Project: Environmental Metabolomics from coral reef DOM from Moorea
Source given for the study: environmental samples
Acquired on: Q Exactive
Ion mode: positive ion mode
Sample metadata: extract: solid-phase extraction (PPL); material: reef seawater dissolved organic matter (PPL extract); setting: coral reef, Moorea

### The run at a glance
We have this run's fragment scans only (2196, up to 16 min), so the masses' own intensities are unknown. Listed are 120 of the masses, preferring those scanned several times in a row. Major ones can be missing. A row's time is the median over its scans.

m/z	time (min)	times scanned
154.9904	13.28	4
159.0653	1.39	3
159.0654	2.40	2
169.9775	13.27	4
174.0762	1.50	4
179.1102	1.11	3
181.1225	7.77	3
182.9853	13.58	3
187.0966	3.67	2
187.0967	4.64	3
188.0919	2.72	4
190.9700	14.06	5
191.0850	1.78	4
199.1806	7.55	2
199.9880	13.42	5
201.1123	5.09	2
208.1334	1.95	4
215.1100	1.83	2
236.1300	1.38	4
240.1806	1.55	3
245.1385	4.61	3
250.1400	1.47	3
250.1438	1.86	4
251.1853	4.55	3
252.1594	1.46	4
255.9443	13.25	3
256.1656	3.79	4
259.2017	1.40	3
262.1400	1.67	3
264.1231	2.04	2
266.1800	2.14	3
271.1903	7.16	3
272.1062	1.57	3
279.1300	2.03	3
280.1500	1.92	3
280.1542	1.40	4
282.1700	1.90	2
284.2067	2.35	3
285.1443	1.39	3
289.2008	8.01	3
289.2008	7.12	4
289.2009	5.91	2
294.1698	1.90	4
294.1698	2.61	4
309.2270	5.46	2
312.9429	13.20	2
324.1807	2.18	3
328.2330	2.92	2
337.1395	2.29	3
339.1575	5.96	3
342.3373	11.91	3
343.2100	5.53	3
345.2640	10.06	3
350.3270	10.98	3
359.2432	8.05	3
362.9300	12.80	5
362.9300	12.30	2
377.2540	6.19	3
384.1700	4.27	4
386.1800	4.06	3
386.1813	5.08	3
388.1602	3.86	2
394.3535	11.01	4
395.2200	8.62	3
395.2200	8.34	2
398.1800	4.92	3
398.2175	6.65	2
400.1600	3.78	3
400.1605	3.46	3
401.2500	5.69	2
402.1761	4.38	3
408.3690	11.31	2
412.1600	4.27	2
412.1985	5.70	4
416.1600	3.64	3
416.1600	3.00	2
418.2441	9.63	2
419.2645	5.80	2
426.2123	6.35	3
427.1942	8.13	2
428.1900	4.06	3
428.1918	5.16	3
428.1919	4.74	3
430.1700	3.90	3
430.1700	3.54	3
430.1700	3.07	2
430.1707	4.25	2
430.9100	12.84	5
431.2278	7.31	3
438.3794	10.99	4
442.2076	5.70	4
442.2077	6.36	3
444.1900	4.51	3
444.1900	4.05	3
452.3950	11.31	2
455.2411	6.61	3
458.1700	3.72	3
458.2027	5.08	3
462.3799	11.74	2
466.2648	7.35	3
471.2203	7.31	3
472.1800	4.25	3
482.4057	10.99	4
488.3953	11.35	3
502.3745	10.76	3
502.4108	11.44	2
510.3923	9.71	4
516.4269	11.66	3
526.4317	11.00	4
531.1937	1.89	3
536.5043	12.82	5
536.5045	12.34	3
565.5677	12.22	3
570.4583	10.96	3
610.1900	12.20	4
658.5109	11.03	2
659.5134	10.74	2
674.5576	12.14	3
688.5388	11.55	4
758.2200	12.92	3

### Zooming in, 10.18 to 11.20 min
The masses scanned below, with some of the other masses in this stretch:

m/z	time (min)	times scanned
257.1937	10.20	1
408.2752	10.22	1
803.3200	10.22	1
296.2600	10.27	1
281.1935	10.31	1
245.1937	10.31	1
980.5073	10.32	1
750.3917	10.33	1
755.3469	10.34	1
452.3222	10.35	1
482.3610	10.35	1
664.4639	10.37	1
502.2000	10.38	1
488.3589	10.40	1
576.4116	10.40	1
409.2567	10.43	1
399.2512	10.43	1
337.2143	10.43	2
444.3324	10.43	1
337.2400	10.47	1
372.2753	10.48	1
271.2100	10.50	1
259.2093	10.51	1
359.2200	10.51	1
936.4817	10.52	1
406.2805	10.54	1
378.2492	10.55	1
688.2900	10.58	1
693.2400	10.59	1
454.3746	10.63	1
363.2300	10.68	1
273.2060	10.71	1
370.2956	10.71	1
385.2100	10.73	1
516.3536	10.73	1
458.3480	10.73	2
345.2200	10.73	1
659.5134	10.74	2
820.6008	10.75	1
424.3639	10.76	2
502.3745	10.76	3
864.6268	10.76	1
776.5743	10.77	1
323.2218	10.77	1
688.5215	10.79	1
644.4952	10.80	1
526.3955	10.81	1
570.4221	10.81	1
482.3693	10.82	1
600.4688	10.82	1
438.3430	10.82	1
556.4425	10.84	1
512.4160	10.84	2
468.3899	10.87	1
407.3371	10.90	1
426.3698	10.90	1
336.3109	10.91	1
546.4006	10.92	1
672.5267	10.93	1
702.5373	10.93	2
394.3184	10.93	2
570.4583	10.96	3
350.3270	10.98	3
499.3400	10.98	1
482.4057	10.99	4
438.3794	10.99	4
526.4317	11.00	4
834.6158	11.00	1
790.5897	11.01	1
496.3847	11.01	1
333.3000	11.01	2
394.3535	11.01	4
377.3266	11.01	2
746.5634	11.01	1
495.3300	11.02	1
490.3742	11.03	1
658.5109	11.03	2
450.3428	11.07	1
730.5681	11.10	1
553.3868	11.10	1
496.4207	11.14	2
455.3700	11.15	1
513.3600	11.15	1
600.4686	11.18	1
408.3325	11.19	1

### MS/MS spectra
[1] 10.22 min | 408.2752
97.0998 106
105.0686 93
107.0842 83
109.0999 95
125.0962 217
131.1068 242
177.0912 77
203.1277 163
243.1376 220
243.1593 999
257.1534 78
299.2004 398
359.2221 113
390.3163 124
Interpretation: Likely formula C23H34O5 ([M+NH4]+, ion C23H38NO5+).
Assigned peaks: 125.0962 = C8H13O+; 131.1068 = C7H15O2+; 177.0912 = C11H13O2+; 203.1277 = C10H19O4+; 243.1593 = C13H23O4+; 299.2004 = C20H27O2+; 359.2221 = C22H31O4+

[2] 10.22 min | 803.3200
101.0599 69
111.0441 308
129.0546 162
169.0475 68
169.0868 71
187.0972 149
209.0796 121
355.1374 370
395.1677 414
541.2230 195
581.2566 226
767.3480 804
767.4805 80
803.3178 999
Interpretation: Low-mass fragments fit 129.0546 C6H9O3+, 111.0441 C6H7O2+, 101.0599 C5H9O2+.

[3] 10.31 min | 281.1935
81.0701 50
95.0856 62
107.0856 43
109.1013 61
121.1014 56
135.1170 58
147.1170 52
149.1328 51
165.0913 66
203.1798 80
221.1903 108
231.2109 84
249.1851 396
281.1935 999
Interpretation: Low-mass fragments fit 149.1328 C11H17+, 147.1170 C11H15+, 135.1170 C10H15+, 121.1014 C9H13+, 109.1013 C8H13+, 107.0856 C8H11+, 95.0856 C7H11+, 81.0701 C6H9+.

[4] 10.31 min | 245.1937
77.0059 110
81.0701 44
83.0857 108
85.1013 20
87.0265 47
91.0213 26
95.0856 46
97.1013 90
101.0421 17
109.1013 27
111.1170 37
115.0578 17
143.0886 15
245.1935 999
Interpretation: Likely formula C14H28OS ([M+H]+, ion C14H29OS+).
Assigned peaks: 77.0059 = C2H5OS+; 81.0701 = C6H9+; 83.0857 = C6H11+; 85.1013 = C6H13+; 87.0265 = C4H7S+; 91.0213 = C3H7OS+; 95.0856 = C7H11+; 97.1013 = C7H13+; 101.0421 = C5H9S+; 109.1013 = C8H13+; 111.1170 = C8H15+; 115.0578 = C6H11S+; 143.0886 = C8H15S+; 245.1935 = precursor

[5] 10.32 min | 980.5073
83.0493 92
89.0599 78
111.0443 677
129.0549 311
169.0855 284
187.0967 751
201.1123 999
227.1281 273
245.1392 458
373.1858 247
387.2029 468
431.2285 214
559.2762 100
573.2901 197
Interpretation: Low-mass fragments fit 129.0549 C6H9O3+, 111.0443 C6H7O2+, 89.0599 C4H9O2+, 83.0493 C5H7O+.

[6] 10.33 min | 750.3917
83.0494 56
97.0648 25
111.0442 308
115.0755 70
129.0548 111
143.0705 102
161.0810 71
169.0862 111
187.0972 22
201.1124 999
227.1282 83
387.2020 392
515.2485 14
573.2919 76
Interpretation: Likely formula C35H56O16 ([M+NH4]+, ion C35H60NO16+). Likely class: Carboxylic acids and derivatives.
Assigned peaks: 83.0494 = C5H7O+; 111.0442 = C6H7O2+; 115.0755 = C6H11O2+; 129.0548 = C6H9O3+; 143.0705 = C7H11O3+; 161.0810 = C7H13O4+; 169.0862 = C9H13O3+; 201.1124 = C10H17O4+; 227.1282 = C12H19O4+; 387.2020 = C19H31O8+; 573.2919 = C28H45O12+

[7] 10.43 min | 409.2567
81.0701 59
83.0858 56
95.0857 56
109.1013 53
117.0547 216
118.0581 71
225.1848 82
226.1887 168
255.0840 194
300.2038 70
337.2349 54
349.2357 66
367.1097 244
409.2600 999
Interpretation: Precursor loses C2H4O2 to 349.2357. Low-mass fragments fit 117.0547 C5H9O3+, 109.1013 C8H13+, 95.0857 C7H11+, 83.0858 C6H11+, 81.0701 C6H9+.

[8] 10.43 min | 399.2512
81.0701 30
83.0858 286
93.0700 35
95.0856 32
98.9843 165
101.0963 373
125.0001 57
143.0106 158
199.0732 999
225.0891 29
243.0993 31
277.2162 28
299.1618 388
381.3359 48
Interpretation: Level 3: C18H39O7P | [M+H]+ | Tri(butoxyethyl)phosphate or isomer | CCCCOCCOP(=O)(OCCOCCCC)OCCOCCCC. Class: Organic acids and derivatives / Organic phosphoric acids and derivatives.
Assigned peaks: 83.0858 = C6H11+; 98.9843 = H4O4P+; 101.0963 = C6H13O+; 125.0001 = C2H6O4P+; 143.0106 = C2H8O5P+; 199.0732 = C6H16O5P+; 225.0891 = C8H18O5P+; 243.0993 = C8H20O6P+; 299.1618 = C12H28O6P+

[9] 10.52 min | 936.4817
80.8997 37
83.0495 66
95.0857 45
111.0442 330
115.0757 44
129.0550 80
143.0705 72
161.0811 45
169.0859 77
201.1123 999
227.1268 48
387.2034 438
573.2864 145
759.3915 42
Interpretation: Low-mass fragments fit 143.0705 C7H11O3+, 129.0550 C6H9O3+, 111.0442 C6H7O2+, 83.0495 C5H7O+.

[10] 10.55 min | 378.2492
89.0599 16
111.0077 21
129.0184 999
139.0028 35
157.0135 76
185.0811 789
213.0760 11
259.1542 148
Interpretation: C18H32O7, seen as [M+NH4]+. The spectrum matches Tributyl citrate, CCCCOC(=O)CC(O)(CC(=O)OCCCC)C(=O)OCCCC (MSI level 2). Regioisomers cannot be ruled out by MS2. Class: Organic acids and derivatives > Carboxylic acids and derivatives.
Assigned peaks: 111.0077 = C5H3O3+; 129.0184 = C5H5O4+; 157.0135 = C6H5O5+; 185.0811 = C9H13O4+; 259.1542 = C13H23O5+

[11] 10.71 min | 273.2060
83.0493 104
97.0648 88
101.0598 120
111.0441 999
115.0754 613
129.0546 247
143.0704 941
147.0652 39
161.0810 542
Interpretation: Likely formula C15H28O4 ([M+H]+, ion C15H29O4+). Likely class: Fatty Acyls.
Assigned peaks: 83.0493 = C5H7O+; 97.0648 = C6H9O+; 101.0598 = C5H9O2+; 111.0441 = C6H7O2+; 115.0754 = C6H11O2+; 129.0546 = C6H9O3+; 143.0704 = C7H11O3+; 161.0810 = C7H13O4+

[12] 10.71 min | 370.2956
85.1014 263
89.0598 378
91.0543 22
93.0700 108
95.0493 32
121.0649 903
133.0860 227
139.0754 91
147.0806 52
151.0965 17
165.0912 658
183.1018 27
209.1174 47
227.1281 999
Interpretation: Likely formula C21H36O4 ([M+NH4]+, ion C21H40NO4+). Likely class: Phenol ethers.
Assigned peaks: 85.1014 = C6H13+; 93.0700 = C7H9+; 121.0649 = C8H9O+; 139.0754 = C8H11O2+; 147.0806 = C10H11O+; 165.0912 = C10H13O2+; 227.1281 = C12H19O4+
Candidates for C21H36O4 [M+NH4]+, with the chance of each: CCCCCCC(C)(C)c1ccc(OCCOCCOCCO)cc1 (0.29); other (0.71)

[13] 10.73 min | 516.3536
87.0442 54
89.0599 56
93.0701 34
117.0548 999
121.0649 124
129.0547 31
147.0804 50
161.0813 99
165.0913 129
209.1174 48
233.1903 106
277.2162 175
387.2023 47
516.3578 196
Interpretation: Likely formula C27H46O8 ([M+NH4]+, ion C27H50NO8+). Likely class: Benzene and substituted derivatives.
Assigned peaks: 87.0442 = C4H7O2+; 117.0548 = C5H9O3+; 121.0649 = C8H9O+; 147.0804 = C10H11O+; 161.0813 = C7H13O4+; 165.0913 = C10H13O2+; 209.1174 = C12H17O3+; 233.1903 = C16H25O+; 277.2162 = C18H29O2+; 387.2023 = C19H31O8+; 516.3578 = precursor
Candidates for C27H46O8 [M+NH4]+, with the chance of each: COC(=O)COCCOCCOCCOCCOCCOc1ccc(C(C)(C)CC(C)(C)C)cc1 (in silico) (0.23); other (0.77)

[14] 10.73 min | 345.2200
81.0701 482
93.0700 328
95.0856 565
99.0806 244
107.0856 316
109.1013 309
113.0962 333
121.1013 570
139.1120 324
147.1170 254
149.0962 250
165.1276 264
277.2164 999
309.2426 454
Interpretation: Precursor loses HCl to 309.2426. Low-mass fragments fit 165.1276 C11H17O+, 149.0962 C10H13O+, 147.1170 C11H15+, 139.1120 C9H15O+, 121.1013 C9H13+, 113.0962 C7H13O+, 109.1013 C8H13+, 107.0856 C8H11+, 99.0806 C6H11O+, 95.0856 C7H11+, 93.0700 C7H9+, 81.0701 C6H9+. Formula candidates: C20H34KO2+, score 0.11. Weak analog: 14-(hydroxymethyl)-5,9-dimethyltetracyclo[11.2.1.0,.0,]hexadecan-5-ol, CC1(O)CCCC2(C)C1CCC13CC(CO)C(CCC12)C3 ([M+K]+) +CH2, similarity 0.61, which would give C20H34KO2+.

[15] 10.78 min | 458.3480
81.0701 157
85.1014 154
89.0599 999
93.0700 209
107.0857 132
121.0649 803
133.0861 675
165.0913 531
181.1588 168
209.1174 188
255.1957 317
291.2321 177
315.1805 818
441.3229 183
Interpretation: The ion is C25H48NO6+. Likely class: Benzene and substituted derivatives.
Assigned peaks: 81.0701 = C6H9+; 85.1014 = C6H13+; 93.0700 = C7H9+; 107.0857 = C8H11+; 121.0649 = C8H9O+; 165.0913 = C10H13O2+; 181.1588 = C12H21O+; 209.1174 = C12H17O3+; 255.1957 = C15H27O3+; 315.1805 = C16H27O6+; 441.3229 = C25H45O6+ loss of NH3

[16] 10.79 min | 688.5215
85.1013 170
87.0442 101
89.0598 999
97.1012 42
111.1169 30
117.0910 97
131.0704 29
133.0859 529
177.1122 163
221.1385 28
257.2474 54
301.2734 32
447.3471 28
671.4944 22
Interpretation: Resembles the [M+NH4]+ spectrum of Polidocanol (CCCCCCCCCCCCOCCOCCOCCOCCOCCOCCOCCOCCOCCO, m/z 600.4681); the precursor differs by +C4H8O2. Likely C34H70O12, observed as [M+NH4]+. The formula is firmer than the structure.
Assigned peaks: 85.1013 = C6H13+; 87.0442 = C4H7O2+; 89.0598 = C4H9O2+; 97.1012 = C7H13+; 111.1169 = C8H15+; 117.0910 = C6H13O2+; 131.0704 = C6H11O3+; 133.0859 = C6H13O3+; 177.1122 = C8H17O4+; 221.1385 = C10H21O5+; 257.2474 = C16H33O2+; 301.2734 = C18H37O3+; 671.4944 = C34H71O12+ loss of NH3

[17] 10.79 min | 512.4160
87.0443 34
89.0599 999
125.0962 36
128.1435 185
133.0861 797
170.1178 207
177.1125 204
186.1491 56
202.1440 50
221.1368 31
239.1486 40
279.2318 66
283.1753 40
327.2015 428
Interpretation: The ion is C26H58NO8+. Likely class: Organooxygen compounds.
Assigned peaks: 89.0599 = C4H9O2+; 133.0861 = C6H13O3+; 170.1178 = C9H16NO2+; 177.1125 = C8H17O4+; 186.1491 = C10H20NO2+; 202.1440 = C10H20NO3+; 239.1486 = C10H23O6+; 279.2318 = C18H31O2+; 327.2015 = C14H31O8+

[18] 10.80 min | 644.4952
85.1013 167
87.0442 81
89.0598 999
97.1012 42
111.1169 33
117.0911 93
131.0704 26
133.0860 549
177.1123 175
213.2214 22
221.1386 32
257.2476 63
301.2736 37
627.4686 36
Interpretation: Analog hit: Polidocanol | CCCCCCCCCCCCOCCOCCOCCOCCOCCOCCOCCOCCOCCO | [M+NH4]+ | delta +44.0262 | +C2H4O. Likely C32H66O11, observed as [M+NH4]+. Treat the relationship as a lead only.
Assigned peaks: 85.1013 = C6H13+; 87.0442 = C4H7O2+; 89.0598 = C4H9O2+; 97.1012 = C7H13+; 111.1169 = C8H15+; 117.0911 = C6H13O2+; 131.0704 = C6H11O3+; 133.0860 = C6H13O3+; 177.1123 = C8H17O4+; 213.2214 = C14H29O+; 221.1386 = C10H21O5+; 257.2476 = C16H33O2+; 301.2736 = C18H37O3+; 627.4686 = C32H67O11+ loss of NH3

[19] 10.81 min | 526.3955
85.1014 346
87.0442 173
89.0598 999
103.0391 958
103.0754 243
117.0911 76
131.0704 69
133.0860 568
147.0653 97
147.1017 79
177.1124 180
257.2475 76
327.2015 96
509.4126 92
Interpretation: Likely formula C26H52O9 ([M+NH4]+, ion C26H56NO9+).
Assigned peaks: 85.1014 = C6H13+; 87.0442 = C4H7O2+; 89.0598 = C4H9O2+; 103.0391 = C4H7O3+; 103.0754 = C5H11O2+; 117.0911 = C6H13O2+; 131.0704 = C6H11O3+; 133.0860 = C6H13O3+; 147.0653 = C6H11O4+; 147.1017 = C7H15O3+; 177.1124 = C8H17O4+; 257.2475 = C16H33O2+; 327.2015 = C14H31O8+
Candidates for C26H52O9 [M+NH4]+, with the chance of each: CCCCCCCCCCCCOCCOCCOCCOCCOCCOCCOCC(=O)O (0.18); other (0.82)

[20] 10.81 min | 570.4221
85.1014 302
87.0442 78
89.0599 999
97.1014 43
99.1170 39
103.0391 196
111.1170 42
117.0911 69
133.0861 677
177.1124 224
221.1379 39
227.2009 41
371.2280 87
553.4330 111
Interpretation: Level 3: related to the [M+NH4]+ ion of Polidocanol, CCCCCCCCCCCCOCCOCCOCCOCCOCCOCCOCCOCCOCCO, with -C2H6 (-30.0470 Da). Formula C28H56O10, [M+NH4]+. Treat the relationship as a lead only.
Assigned peaks: 85.1014 = C6H13+; 87.0442 = C4H7O2+; 89.0599 = C4H9O2+; 97.1014 = C7H13+; 99.1170 = C7H15+; 103.0391 = C4H7O3+; 111.1170 = C8H15+; 117.0911 = C6H13O2+; 133.0861 = C6H13O3+; 177.1124 = C8H17O4+; 221.1379 = C10H21O5+; 227.2009 = C14H27O2+; 371.2280 = C16H35O9+

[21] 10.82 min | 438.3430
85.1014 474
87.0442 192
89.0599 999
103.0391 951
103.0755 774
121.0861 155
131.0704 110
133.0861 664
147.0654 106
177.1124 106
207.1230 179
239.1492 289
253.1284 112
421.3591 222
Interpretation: Likely formula C22H44O7 ([M+NH4]+, ion C22H48NO7+).
Assigned peaks: 85.1014 = C6H13+; 87.0442 = C4H7O2+; 89.0599 = C4H9O2+; 103.0391 = C4H7O3+; 103.0755 = C5H11O2+; 121.0861 = C5H13O3+; 131.0704 = C6H11O3+; 133.0861 = C6H13O3+; 147.0654 = C6H11O4+; 177.1124 = C8H17O4+; 207.1230 = C9H19O5+; 239.1492 = C10H23O6+; 253.1284 = C10H21O7+

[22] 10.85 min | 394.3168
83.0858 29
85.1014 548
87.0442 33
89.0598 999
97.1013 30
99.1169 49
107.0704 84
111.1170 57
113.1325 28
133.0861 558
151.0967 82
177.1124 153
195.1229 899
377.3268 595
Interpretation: Likely formula C20H40O6 ([M+NH4]+, ion C20H44NO6+).
Assigned peaks: 85.1014 = C6H13+; 89.0598 = C4H9O2+; 99.1169 = C7H15+; 107.0704 = C4H11O3+; 111.1170 = C8H15+; 133.0861 = C6H13O3+; 151.0967 = C6H15O4+; 177.1124 = C8H17O4+; 195.1229 = C8H19O5+

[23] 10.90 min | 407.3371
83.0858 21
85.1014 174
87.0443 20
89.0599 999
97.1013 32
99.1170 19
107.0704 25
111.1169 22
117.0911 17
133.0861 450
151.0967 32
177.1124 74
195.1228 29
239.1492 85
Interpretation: Level 2: Laureth-5 | C22H46O6 | [M+H]+ | CCCCCCCCCCCCOCCOCCOCCOCCOCCO Branching and double-bond position are not determined by this spectrum. Compound class: Organic oxygen compounds / Organooxygen compounds.
Assigned peaks: 85.1014 = C6H13+; 97.1013 = C7H13+; 99.1170 = C7H15+; 111.1169 = C8H15+; 117.0911 = C6H13O2+; 151.0967 = C6H15O4+; 195.1228 = C8H19O5+; 239.1492 = C10H23O6+

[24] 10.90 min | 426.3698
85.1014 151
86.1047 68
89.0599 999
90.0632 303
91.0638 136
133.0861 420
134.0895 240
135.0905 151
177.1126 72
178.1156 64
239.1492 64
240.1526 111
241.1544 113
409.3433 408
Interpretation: Precursor loses NH3 to 409.3433. Low-mass fragments fit 133.0861 C6H13O3+, 89.0599 C4H9O2+, 85.1014 C6H13+.

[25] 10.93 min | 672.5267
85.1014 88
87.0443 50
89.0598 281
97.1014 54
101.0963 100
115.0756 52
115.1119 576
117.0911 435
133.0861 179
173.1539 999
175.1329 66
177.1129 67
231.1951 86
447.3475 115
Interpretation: Likely formula C34H70O11 ([M+NH4]+, ion C34H74NO11+). Likely class: Organooxygen compounds.
Assigned peaks: 85.1014 = C6H13+; 87.0443 = C4H7O2+; 89.0598 = C4H9O2+; 97.1014 = C7H13+; 101.0963 = C6H13O+; 115.0756 = C6H11O2+; 115.1119 = C7H15O+; 117.0911 = C6H13O2+; 133.0861 = C6H13O3+; 173.1539 = C10H21O2+; 175.1329 = C9H19O3+; 177.1129 = C8H17O4+; 231.1951 = C13H27O3+
Candidates for C34H70O11 [M+NH4]+, with the chance of each: CCCCOC(C)COC(C)COC(C)COC(C)COC(C)COC(C)COC(C)COC(C)COC(C)COC(C)CO (0.15); CCCCOCC(C)OCC(C)OCC(C)OCC(C)OCC(C)OCC(C)OCC(C)OCC(C)OCC(C)OCC(C)O (in silico) (0.12); other (0.73)

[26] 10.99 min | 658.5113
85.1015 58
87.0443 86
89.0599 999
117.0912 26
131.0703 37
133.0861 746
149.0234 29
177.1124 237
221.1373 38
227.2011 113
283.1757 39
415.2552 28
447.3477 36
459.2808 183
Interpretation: Likely formula C33H68O11 ([M+NH4]+, ion C33H72NO11+). Likely class: Organooxygen compounds.
Assigned peaks: 85.1015 = C6H13+; 87.0443 = C4H7O2+; 89.0599 = C4H9O2+; 133.0861 = C6H13O3+; 177.1124 = C8H17O4+; 227.2011 = C14H27O2+; 459.2808 = C20H43O11+
Candidates for C33H68O11 [M+NH4]+, with the chance of each: C13-Alcohol-10-ethoxylate, CCCCCCCCCCCCCOCCOCCOCCOCCOCCOCCOCCOCCOCCOCCO (0.23); CCCCCCCCCCCC(C)OCCOCCOCCOCCOCCOCCOCCOCCOCCOCCO (0.20); CC(C)CCCCCCCCCCOCCOCCOCCOCCOCCOCCOCCOCCOCCOCCO (0.05); other (0.52)

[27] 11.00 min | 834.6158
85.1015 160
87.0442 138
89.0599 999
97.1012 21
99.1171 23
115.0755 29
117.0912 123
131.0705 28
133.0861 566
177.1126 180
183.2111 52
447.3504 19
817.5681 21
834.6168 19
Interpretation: [M+NH4]+ of C41H84O15; a weak lead is CCCCCCCCCCCCCOCCOCCOCCOCCOCCOCCOCCOCCOCCOCCOCCOCCOCCOCCO or something close to it. Likely class: Organooxygen compounds.
Assigned peaks: 85.1015 = C6H13+; 87.0442 = C4H7O2+; 89.0599 = C4H9O2+; 117.0912 = C6H13O2+; 133.0861 = C6H13O3+; 177.1126 = C8H17O4+; 183.2111 = C13H27+; 834.6168 = precursor
Candidates for C41H84O15 [M+NH4]+, with the chance of each: CCCCCCCCCCCCCOCCOCCOCCOCCOCCOCCOCCOCCOCCOCCOCCOCCOCCOCCO (0.37); CC(C)CCCCCCCCCCOCCOCCOCCOCCOCCOCCOCCOCCOCCOCCOCCOCCOCCOCCO (0.05); other (0.58)

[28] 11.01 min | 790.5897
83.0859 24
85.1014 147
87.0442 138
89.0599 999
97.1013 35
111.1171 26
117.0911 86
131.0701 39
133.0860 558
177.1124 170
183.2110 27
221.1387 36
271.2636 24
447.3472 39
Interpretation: Likely formula C39H80O14 ([M+NH4]+, ion C39H84NO14+).
Assigned peaks: 85.1014 = C6H13+; 87.0442 = C4H7O2+; 89.0599 = C4H9O2+; 117.0911 = C6H13O2+; 133.0860 = C6H13O3+; 177.1124 = C8H17O4+
Candidates for C39H80O14 [M+NH4]+, with the chance of each: CCCCCCCCCCCCCOCCOCCOCCOCCOCCOCCOCCOCCOCCOCCOCCOCCOCCO (0.45); CC(C)CCCCCCCCCCOCCOCCOCCOCCOCCOCCOCCOCCOCCOCCOCCOCCOCCO (0.05); other (0.50)

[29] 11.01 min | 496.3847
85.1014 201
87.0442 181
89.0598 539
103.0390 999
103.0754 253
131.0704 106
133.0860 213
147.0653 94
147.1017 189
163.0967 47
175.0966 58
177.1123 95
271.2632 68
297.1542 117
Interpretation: Likely formula C25H50O8 ([M+NH4]+, ion C25H54NO8+). Likely class: Carboxylic acids and derivatives.
Assigned peaks: 85.1014 = C6H13+; 87.0442 = C4H7O2+; 89.0598 = C4H9O2+; 103.0390 = C4H7O3+; 103.0754 = C5H11O2+; 131.0704 = C6H11O3+; 133.0860 = C6H13O3+; 147.0653 = C6H11O4+; 147.1017 = C7H15O3+; 163.0967 = C7H15O4+; 175.0966 = C8H15O4+; 177.1123 = C8H17O4+; 271.2632 = C17H35O2+; 297.1542 = C12H25O8+
Candidates for C25H50O8 [M+NH4]+, with the chance of each: CCCCCCCCCCCCCOCCOCCOCCOCCOCCOCC(=O)O (0.28); other (0.72)

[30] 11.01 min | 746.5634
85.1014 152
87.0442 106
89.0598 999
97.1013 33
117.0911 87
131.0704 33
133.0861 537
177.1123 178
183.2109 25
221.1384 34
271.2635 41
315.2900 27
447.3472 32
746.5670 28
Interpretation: [M+NH4]+ of C37H76O13; a weak lead is CCCCCCCCCCCCCOCCOCCOCCOCCOCCOCCOCCOCCOCCOCCOCCOCCO or something close to it.
Assigned peaks: 85.1014 = C6H13+; 87.0442 = C4H7O2+; 89.0598 = C4H9O2+; 117.0911 = C6H13O2+; 133.0861 = C6H13O3+; 177.1123 = C8H17O4+; 271.2635 = C17H35O2+; 746.5670 = precursor
Candidates for C37H76O13 [M+NH4]+, with the chance of each: CCCCCCCCCCCCCOCCOCCOCCOCCOCCOCCOCCOCCOCCOCCOCCOCCO (0.37); CC(C)CCCCCCCCCCOCCOCCOCCOCCOCCOCCOCCOCCOCCOCCOCCOCCO (0.04); other (0.59)

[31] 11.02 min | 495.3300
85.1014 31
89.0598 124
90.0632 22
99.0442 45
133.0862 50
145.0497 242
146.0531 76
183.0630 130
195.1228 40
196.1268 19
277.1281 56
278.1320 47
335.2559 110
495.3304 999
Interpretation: Likely formula C26H48O7 ([M+Na]+, ion C26H48NaO7+). This scan alone may not settle the call.
Assigned peaks: 85.1014 = C6H13+; 99.0442 = C5H7O2+; 145.0497 = C6H9O4+; 183.0630 = C7H12NaO4+; 195.1228 = C8H19O5+; 277.1281 = C12H21O7+; 335.2559 = C19H36NaO3+; 495.3304 = precursor

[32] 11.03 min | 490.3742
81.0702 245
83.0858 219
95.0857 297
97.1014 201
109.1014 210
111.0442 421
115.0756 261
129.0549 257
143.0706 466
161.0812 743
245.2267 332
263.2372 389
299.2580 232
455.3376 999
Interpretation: Elutes with scan 31, and the two masses fit one molecule, C26H48O7, as [M+Na]+ there and [M+NH4]+ here. [M+NH4]+ of C26H48O7; a weak lead is CCCCCCCCC(O)C(CCCCCCCC(=O)OCC)OC(=O)CCCCC(=O)O or something close to it.
Assigned peaks: 81.0702 = C6H9+; 83.0858 = C6H11+; 95.0857 = C7H11+; 97.1014 = C7H13+; 109.1014 = C8H13+; 111.0442 = C6H7O2+; 115.0756 = C6H11O2+; 129.0549 = C6H9O3+; 143.0706 = C7H11O3+; 161.0812 = C7H13O4+; 245.2267 = C18H29+; 263.2372 = C18H31O+; 299.2580 = C18H35O3+; 455.3376 = C26H47O6+ loss of H2O + NH3

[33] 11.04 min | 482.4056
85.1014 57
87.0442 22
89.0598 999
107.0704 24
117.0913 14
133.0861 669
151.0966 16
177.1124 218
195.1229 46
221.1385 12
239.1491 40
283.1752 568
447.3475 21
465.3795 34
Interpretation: Likely formula C25H52O7 ([M+NH4]+, ion C25H56NO7+). Likely class: Organooxygen compounds.
Assigned peaks: 85.1014 = C6H13+; 195.1229 = C8H19O5+; 239.1491 = C10H23O6+; 283.1752 = C12H27O7+
Candidates for C25H52O7 [M+NH4]+, with the chance of each: CCCCCCCCCCCCCOCCOCCOCCOCCOCCOCCO (0.27); CCCCCCCCCCCC(C)OCCOCCOCCOCCOCCOCCO (in silico) (0.08); other (0.65)

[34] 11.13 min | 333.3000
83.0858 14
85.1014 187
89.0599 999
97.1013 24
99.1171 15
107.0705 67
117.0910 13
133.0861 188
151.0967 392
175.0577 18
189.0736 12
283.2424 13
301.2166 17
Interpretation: [M+H]+ of C19H40O4; a weak lead is 2-[2-(2-tridecoxyethoxy)ethoxy]ethanol, CCCCCCCCCCCCCOCCOCCOCCO or something close to it. Likely class: Organooxygen compounds.
Assigned peaks: 85.1014 = C6H13+; 107.0705 = C4H11O3+; 151.0967 = C6H15O4+

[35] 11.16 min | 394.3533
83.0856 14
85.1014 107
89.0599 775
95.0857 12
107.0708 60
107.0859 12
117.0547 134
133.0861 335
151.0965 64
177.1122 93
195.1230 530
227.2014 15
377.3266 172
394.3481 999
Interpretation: Precursor loses NH3 to 377.3266. Low-mass fragments fit 151.0965 C6H15O4+, 133.0861 C6H13O3+, 117.0547 C5H9O3+, 107.0708 C4H11O3+, 89.0599 C4H9O2+, 85.1014 C6H13+.

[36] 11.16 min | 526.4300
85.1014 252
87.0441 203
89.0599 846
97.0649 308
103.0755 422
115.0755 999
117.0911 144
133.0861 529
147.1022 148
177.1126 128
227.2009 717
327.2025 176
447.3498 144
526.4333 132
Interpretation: Ion formula probably C27H60NO8+. This scan alone may not settle the call.
Assigned peaks: 85.1014 = C6H13+; 87.0441 = C4H7O2+; 97.0649 = C6H9O+; 103.0755 = C5H11O2+; 115.0755 = C6H11O2+; 117.0911 = C6H13O2+; 147.1022 = C7H15O3+; 227.2009 = C14H27O2+; 327.2025 = C14H31O8+; 526.4333 = precursor
Candidates for C27H56O8 [M+NH4]+, with the chance of each: CCCCCCCCCCCCCOCCOCCOCCOCCOCCOCCOCCO (0.10); CCCCCCCCCCCC(C)OCCOCCOCCOCCOCCOCCOCCO (in silico) (0.06); other (0.84)

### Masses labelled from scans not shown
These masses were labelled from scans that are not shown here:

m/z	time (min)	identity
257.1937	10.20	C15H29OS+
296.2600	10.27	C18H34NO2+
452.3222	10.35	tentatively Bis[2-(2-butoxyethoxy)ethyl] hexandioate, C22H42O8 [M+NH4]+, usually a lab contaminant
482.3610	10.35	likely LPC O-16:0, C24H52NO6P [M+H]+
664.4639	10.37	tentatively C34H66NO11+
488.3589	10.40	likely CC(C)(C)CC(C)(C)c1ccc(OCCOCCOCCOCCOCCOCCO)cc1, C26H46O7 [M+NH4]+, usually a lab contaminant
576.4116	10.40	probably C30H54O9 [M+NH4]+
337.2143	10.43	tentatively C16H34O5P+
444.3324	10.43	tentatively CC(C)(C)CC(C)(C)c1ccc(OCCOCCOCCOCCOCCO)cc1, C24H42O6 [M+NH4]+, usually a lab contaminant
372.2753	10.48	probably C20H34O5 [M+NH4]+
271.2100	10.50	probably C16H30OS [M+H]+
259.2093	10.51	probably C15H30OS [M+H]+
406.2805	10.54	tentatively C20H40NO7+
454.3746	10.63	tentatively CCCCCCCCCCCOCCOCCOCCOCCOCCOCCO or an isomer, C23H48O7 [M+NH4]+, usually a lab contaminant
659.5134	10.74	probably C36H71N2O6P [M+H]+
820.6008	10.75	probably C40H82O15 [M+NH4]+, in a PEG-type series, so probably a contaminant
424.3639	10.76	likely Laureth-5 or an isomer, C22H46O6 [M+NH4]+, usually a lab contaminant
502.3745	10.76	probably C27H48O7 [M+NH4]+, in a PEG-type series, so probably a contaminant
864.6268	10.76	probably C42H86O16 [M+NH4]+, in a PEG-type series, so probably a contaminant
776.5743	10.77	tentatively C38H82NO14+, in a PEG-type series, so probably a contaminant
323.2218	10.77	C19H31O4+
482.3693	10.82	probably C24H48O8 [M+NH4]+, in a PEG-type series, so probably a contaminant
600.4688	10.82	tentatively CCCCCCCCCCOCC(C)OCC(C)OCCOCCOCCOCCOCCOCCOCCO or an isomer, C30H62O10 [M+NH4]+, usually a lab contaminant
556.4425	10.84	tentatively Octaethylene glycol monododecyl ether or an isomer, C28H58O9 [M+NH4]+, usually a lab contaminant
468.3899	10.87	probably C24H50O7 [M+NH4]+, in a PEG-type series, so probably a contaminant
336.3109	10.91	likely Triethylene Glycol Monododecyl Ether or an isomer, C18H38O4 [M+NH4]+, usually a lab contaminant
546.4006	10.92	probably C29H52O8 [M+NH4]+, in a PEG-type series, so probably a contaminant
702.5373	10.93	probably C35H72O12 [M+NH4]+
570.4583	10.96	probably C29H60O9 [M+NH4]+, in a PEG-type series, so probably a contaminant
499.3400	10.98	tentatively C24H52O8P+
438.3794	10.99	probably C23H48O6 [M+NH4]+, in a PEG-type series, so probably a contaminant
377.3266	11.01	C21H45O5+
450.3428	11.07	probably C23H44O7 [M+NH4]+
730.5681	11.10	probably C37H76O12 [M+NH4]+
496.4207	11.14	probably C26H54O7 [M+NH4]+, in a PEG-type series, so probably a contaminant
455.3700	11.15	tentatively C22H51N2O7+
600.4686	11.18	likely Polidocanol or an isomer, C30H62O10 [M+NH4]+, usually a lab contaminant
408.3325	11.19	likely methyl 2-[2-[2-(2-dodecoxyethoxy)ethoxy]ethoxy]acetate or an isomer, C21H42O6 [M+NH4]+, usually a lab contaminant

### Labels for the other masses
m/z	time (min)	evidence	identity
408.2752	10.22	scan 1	probably C23H34O5 [M+NH4]+
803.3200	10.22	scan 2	unknown
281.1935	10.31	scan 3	unknown
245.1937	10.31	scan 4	probably C14H28OS [M+H]+
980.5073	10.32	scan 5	unknown
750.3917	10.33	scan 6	probably C35H56O16 [M+NH4]+
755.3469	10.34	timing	probably [M+Na]+ of the molecule that gives 750.3917 (C35H56O16)
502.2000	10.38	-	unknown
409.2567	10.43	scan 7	unknown
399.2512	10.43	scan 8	tentatively Tri(butoxyethyl)phosphate or an isomer, C18H39O7P [M+H]+, usually a lab contaminant
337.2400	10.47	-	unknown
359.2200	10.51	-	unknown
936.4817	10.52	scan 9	unknown
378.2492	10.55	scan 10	putatively Tributyl citrate, C18H32O7 [M+NH4]+, usually a lab contaminant
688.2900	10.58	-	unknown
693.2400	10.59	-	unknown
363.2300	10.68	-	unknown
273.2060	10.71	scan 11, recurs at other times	probably C15H28O4 [M+H]+ (perhaps background, or a peak's tail)
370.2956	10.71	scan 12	probably C21H36O4 [M+NH4]+, in a PEG-type series, so probably a contaminant
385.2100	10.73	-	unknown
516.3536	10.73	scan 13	probably C27H46O8 [M+NH4]+
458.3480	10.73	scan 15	C25H48NO6+, in a PEG-type series, so probably a contaminant
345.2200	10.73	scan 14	unknown
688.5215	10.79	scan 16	probably C34H70O12 [M+NH4]+, in a PEG-type series, so probably a contaminant
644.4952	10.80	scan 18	probably C32H66O11 [M+NH4]+, in a PEG-type series, so probably a contaminant
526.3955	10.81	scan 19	probably C26H52O9 [M+NH4]+, in a PEG-type series, so probably a contaminant
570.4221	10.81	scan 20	probably C28H56O10 [M+NH4]+, in a PEG-type series, so probably a contaminant
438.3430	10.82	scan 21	probably C22H44O7 [M+NH4]+, in a PEG-type series, so probably a contaminant
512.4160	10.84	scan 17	C26H58NO8+, in a PEG-type series, so probably a contaminant
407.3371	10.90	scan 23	putatively Laureth-5 or an isomer, C22H46O6 [M+H]+, usually a lab contaminant
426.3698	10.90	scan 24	unknown
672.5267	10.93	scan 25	probably C34H70O11 [M+NH4]+, in a PEG-type series, so probably a contaminant
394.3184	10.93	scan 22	probably C20H40O6 [M+NH4]+
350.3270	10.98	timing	probably [M+NH4]+ of the molecule that gives 333.3000 (tentatively 2-[2-(2-tridecoxyethoxy)ethoxy]ethanol or an isomer), usually a lab contaminant
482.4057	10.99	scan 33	probably C25H52O7 [M+NH4]+, in a PEG-type series, so probably a contaminant
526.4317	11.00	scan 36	tentatively C27H60NO8+, in a PEG-type series, so probably a contaminant
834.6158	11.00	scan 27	tentatively CCCCCCCCCCCCCOCCOCCOCCOCCOCCOCCOCCOCCOCCOCCOCCOCCOCCOCCO or an isomer, C41H84O15 [M+NH4]+, usually a lab contaminant
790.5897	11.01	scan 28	probably C39H80O14 [M+NH4]+
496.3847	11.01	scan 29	probably C25H50O8 [M+NH4]+
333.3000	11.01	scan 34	tentatively 2-[2-(2-tridecoxyethoxy)ethoxy]ethanol or an isomer, C19H40O4 [M+H]+, usually a lab contaminant
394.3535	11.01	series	likely a PEG-type polymer or detergent, one of a series with steps of C2H4O
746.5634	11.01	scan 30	tentatively CCCCCCCCCCCCCOCCOCCOCCOCCOCCOCCOCCOCCOCCOCCOCCOCCO or an isomer, C37H76O13 [M+NH4]+, usually a lab contaminant
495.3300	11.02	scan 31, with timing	probably [M+Na]+ of the molecule that gives 490.3742 (C26H48O7)
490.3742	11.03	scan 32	tentatively CCCCCCCCC(O)C(CCCCCCCC(=O)OCC)OC(=O)CCCCC(=O)O or an isomer, C26H48O7 [M+NH4]+
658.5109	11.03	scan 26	probably C33H68O11 [M+NH4]+
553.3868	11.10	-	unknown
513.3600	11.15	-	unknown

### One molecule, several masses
- At 10.33 min, 2 masses probably come from one molecule, C35H56O16: 750.3917 [M+NH4]+ and 755.3469 [M+Na]+.
- At 11.01 min, 2 masses probably come from one molecule, tentatively 2-[2-(2-tridecoxyethoxy)ethoxy]ethanol or an isomer (C19H40O4), usually a lab contaminant: 333.3000 [M+H]+ and 350.3270 [M+NH4]+.
- At 11.03 min, 2 masses probably come from one molecule, tentatively CCCCCCCCC(O)C(CCCCCCCC(=O)OCC)OC(=O)CCCCC(=O)O or an isomer (C26H48O7): 490.3742 [M+NH4]+ and 495.3300 [M+Na]+.